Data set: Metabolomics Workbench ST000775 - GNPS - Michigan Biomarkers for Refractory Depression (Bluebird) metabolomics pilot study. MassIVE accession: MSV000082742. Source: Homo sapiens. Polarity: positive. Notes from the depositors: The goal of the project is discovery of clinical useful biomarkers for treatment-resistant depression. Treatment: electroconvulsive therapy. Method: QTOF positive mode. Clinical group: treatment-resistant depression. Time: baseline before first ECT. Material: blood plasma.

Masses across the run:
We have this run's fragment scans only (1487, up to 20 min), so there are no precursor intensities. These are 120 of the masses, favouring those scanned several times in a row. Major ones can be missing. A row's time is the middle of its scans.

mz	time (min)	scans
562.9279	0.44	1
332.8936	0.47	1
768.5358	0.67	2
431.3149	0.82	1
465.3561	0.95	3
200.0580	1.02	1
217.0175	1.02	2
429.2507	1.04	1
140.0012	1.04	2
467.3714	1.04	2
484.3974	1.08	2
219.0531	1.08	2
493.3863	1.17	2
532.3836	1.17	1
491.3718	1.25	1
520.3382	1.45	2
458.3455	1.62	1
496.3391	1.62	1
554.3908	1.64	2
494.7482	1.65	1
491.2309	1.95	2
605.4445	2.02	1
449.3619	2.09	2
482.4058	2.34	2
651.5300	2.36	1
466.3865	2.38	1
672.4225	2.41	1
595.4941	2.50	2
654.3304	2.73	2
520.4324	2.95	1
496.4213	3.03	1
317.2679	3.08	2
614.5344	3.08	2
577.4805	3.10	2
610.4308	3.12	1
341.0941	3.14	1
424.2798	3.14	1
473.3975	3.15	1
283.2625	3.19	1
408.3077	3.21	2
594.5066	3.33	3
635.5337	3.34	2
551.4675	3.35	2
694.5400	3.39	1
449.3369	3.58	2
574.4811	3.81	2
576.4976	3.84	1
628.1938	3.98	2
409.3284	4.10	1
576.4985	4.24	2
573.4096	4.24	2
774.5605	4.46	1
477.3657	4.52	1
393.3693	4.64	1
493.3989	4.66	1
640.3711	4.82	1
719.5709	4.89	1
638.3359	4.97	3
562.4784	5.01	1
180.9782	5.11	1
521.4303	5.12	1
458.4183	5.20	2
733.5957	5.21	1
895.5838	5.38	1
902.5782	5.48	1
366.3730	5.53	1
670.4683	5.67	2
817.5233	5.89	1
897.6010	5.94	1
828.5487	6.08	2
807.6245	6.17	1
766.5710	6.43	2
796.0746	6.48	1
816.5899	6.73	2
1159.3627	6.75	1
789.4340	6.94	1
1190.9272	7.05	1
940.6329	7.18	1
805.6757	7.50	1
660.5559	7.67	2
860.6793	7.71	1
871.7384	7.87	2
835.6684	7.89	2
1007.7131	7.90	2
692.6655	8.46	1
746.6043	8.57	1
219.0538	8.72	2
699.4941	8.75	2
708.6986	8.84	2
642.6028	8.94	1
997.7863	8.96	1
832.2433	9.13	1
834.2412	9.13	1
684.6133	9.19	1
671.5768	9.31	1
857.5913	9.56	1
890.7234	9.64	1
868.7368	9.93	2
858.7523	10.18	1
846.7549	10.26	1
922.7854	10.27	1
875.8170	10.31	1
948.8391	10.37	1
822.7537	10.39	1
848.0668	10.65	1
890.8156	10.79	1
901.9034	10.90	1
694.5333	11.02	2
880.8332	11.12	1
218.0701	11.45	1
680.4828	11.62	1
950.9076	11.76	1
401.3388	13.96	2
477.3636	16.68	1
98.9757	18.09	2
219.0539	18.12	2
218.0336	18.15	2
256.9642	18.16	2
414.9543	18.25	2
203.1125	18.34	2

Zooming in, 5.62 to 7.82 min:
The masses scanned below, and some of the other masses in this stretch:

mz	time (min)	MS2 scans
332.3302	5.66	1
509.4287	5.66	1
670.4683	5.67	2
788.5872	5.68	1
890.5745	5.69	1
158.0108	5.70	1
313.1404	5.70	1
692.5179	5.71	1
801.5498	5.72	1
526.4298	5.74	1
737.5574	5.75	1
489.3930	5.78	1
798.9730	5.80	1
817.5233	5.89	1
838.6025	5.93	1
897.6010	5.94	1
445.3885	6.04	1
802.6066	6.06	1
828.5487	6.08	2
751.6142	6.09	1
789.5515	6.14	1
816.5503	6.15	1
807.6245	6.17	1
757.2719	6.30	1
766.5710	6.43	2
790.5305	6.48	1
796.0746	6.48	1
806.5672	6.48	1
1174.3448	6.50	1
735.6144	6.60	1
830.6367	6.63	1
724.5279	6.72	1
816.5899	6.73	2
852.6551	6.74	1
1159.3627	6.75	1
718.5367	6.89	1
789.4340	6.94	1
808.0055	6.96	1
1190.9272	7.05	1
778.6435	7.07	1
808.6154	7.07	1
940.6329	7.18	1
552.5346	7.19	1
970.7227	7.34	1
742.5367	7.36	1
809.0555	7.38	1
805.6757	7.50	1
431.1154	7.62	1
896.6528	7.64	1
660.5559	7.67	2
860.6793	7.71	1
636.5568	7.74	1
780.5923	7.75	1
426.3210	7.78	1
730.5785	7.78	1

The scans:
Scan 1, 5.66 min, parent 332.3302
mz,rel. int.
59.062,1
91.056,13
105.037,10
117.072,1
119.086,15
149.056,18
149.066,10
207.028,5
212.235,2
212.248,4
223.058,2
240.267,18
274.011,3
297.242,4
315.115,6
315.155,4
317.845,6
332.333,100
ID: Tentative composition C23H42N+. This spectrum alone may not be enough to confirm it.

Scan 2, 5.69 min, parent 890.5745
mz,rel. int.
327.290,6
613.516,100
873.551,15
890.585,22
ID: [M+NH4]+ of PI 37:4, C46H81O13P (rule-based lipid annotation).
Peak assignments: m/z 327.290 C20H39O3+; m/z 873.551 C46H82O13P+; m/z 890.585 precursor

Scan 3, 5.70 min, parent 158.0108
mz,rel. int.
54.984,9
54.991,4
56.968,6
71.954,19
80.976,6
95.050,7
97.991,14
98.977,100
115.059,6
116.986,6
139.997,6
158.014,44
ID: Likely inorganic or metal-containing ion. (p = 0.80)

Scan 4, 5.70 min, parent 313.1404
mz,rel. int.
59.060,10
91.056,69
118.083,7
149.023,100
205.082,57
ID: Small ions: 91.056 C7H7+, 59.060 C2H7N2+. Often a marker: 91.056 (benzyl or tropylium); isomers are possible. Formula: undetermined. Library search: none.

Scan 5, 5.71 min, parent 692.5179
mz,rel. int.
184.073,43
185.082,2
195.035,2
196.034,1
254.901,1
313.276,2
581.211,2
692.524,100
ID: PC 29:0, C37H74NO8P, [M+H]+; phosphatidylcholine by its class-specific fragments.
Peak assignments: m/z 184.073 C5H15NO4P+; m/z 185.082 C9H13O4+; m/z 313.276 C19H37O3+; m/z 692.524 precursor

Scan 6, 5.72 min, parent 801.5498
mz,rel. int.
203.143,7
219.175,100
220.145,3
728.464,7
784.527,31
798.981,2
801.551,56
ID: [M+NH4]+ of C48H69N3O6; best candidate, uncertain: Irganox 3114, CC(C)(C)c1cc(Cn2c(=O)n(Cc3cc(C(C)(C)C)c(O)c(C(C)(C)C)c3)c(=O)n(Cc3cc(C(C)(C)C)c(O)c(C(C)(C)C)c3)c2=O)cc(C(C)(C)C)c1O. (p = 0.66). Likely class: Benzene and substituted derivatives.
Possible structures for C48H69N3O6 [M+NH4]+ (probability): Irganox 3114, CC(C)(C)c1cc(Cn2c(=O)n(Cc3cc(C(C)(C)C)c(O)c(C(C)(C)C)c3)c(=O)n(Cc3cc(C(C)(C)C)c(O)c(C(C)(C)C)c3)c2=O)cc(C(C)(C)C)c1O, p=0.66; other, p=0.34
Peak assignments: m/z 203.143 C14H19O+; m/z 219.175 C15H23O+; m/z 728.464 C44H62N3O6+; m/z 784.527 C48H70N3O6+; m/z 801.551 precursor

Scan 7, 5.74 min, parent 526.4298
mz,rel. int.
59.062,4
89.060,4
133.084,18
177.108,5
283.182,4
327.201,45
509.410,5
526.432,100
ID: Likely formula C27H56O8 ([M+NH4]+, ion C27H60NO8+). (p = 0.91). Likely class: Organooxygen compounds.
Peak assignments: m/z 327.201 C14H31O8+; m/z 509.410 C27H57O8+; m/z 526.432 precursor

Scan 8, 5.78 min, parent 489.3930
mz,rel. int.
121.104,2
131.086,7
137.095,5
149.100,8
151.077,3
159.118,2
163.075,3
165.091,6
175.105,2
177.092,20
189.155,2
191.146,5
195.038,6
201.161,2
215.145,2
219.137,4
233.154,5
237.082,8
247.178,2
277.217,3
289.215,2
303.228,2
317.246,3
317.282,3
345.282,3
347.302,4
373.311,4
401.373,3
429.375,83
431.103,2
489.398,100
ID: Tentative composition C31H53O4+. (p = 0.87).
Peak assignments: m/z 131.086 C10H11+; m/z 165.091 C10H13O2+; m/z 177.092 C11H13O2+; m/z 219.137 C14H19O2+; m/z 233.154 C15H21O2+; m/z 373.311 C25H41O2+; m/z 429.375 C29H49O2+; m/z 489.398 precursor

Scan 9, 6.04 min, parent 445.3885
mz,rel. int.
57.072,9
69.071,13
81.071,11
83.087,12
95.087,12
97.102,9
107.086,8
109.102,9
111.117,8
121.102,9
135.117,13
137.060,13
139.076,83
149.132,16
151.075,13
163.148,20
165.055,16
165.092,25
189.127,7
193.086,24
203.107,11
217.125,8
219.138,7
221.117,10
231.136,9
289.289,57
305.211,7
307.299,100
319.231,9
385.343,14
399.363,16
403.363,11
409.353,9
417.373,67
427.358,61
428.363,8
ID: Small ions: 135.117 C10H15+, 121.102 C9H13+, 111.117 C8H15+, 109.102 C8H13+, 107.086 C8H11+, 97.102 C7H13+, 95.087 C7H11+, 83.087 C6H11+, 81.071 C6H9+. Formula: undetermined. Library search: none.

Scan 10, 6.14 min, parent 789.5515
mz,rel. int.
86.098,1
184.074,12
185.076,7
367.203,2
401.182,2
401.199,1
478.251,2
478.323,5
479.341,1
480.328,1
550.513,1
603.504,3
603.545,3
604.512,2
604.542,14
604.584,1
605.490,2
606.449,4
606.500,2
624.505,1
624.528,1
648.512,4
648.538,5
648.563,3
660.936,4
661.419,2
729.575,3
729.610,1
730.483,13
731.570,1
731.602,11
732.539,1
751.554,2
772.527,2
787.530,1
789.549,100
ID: Precursor loses NH3 to 772.527, C3H9N to 730.483, C2H8NO4P to 648.538. Formula: undetermined. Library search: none.

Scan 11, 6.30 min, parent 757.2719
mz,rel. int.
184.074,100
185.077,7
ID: Candidate ion formulas, none certain: C42H42N2NaO10+, score 0.45. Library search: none.

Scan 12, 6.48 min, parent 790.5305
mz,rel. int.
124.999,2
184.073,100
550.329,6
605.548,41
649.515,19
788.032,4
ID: Tentative composition C45H77NO8P+. (p = 0.85). Likely class: Glycerophospholipids.
Peak assignments: m/z 184.073 C5H15NO4P+; m/z 550.329 C30H49NO6P+

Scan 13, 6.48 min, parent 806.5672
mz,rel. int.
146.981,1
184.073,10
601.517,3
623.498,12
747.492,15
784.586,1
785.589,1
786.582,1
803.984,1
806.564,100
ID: Likely the lipid PC 36:3 (C44H82NO8P, [M+Na]+). (p = 0.82).
Peak assignments: m/z 747.492 C41H73NaO8P+; m/z 806.564 precursor

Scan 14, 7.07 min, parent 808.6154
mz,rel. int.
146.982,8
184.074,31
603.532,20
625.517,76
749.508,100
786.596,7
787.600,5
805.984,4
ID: Tentative composition C45H88NNaO7P+. This ion alone may not settle the call. (p = 0.66).
Peak assignments: m/z 146.982 C2H5NaO4P+

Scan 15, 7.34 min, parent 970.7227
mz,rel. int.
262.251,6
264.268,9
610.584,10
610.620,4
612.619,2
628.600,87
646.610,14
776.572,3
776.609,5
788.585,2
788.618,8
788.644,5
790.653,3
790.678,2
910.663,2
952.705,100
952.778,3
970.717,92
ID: Likely formula C54H99NO13 ([M+H]+, ion C54H100NO13+). (p = 0.98). Likely class: Sphingolipids.
Peak assignments: m/z 264.268 C18H34N+; m/z 776.609 C46H82NO8+; m/z 788.644 C48H86NO7+; m/z 952.705 C54H98NO12+; m/z 970.717 precursor

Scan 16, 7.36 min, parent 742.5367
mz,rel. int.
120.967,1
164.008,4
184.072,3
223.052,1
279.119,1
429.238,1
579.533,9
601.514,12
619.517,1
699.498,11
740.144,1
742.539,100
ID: Tentative composition C39H78NNaO8P+. (p = 0.87). Likely class: Glycerophospholipids.
Peak assignments: m/z 429.238 C20H39NaO6P+; m/z 699.498 C37H73NaO8P+; m/z 742.539 precursor

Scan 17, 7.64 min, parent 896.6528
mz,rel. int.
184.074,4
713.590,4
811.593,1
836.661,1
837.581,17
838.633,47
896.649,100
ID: Ion formula C52H92NNaO7P+; adduct and structure open.

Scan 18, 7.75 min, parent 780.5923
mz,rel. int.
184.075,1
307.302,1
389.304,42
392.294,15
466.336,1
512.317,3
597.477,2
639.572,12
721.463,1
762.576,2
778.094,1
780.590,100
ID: A weak lead: PE O-40:5, C45H82NO7P, [M+H]+. (p = 0.52).
Peak assignments: m/z 389.304 C25H41O3+; m/z 512.317 C27H47NO6P+; m/z 639.572 C43H75O3+; m/z 780.590 precursor

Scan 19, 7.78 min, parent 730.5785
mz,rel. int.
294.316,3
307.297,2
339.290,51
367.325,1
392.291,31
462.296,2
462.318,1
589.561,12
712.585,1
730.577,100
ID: A weak lead: PE O-36:2, C41H80NO7P, [M+H]+. (p = 0.54).
Peak assignments: m/z 294.316 C20H40N+; m/z 339.290 C21H39O3+; m/z 392.291 C20H43NO4P+; m/z 589.561 C39H73O3+; m/z 730.577 precursor

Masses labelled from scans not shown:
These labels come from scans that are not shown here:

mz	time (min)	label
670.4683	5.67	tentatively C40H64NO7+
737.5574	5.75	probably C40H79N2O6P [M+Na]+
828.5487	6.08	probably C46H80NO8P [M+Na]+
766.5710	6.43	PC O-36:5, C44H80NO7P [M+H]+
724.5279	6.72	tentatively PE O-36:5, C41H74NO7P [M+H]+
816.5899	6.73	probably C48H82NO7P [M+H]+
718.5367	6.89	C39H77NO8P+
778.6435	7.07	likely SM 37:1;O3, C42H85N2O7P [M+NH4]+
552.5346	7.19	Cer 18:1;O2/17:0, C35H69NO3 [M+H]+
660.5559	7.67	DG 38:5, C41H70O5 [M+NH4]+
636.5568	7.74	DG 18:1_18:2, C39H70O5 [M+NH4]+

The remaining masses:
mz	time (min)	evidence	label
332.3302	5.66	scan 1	tentatively C23H42N+
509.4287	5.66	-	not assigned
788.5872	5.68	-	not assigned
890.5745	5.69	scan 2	PI 37:4, C46H81O13P [M+NH4]+
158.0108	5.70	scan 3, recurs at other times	probably an inorganic or metal-containing ion (perhaps background, or a peak's tail)
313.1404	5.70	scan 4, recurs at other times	not assigned (perhaps background, or a peak's tail)
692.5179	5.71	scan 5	PC 29:0, C37H74NO8P [M+H]+
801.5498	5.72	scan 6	tentatively Irganox 3114, C48H69N3O6 [M+NH4]+, usually a lab contaminant
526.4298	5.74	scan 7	probably C27H56O8 [M+NH4]+
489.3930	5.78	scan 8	tentatively C31H53O4+
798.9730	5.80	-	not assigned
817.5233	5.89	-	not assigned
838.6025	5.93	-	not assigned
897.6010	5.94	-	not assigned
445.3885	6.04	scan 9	not assigned
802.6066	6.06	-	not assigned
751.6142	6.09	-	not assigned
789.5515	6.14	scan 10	not assigned
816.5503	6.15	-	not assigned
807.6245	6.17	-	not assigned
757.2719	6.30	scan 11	not assigned
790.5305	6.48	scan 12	tentatively C45H77NO8P+
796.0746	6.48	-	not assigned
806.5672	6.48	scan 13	likely PC 36:3, C44H82NO8P [M+Na]+
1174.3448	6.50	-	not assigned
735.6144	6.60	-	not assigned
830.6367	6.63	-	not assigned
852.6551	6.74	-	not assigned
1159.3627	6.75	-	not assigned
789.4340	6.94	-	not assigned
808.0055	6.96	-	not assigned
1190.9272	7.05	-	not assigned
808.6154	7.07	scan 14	tentatively C45H88NNaO7P+
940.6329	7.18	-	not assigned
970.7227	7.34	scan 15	probably C54H99NO13 [M+H]+
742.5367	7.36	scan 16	tentatively C39H78NNaO8P+
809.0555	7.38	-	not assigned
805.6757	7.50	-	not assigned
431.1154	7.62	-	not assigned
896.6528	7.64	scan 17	probably C52H92NNaO7P+
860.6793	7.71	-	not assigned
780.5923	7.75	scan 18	tentatively PE O-40:5, C45H82NO7P [M+H]+
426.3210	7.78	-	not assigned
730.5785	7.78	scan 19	tentatively PE O-36:2, C41H80NO7P [M+H]+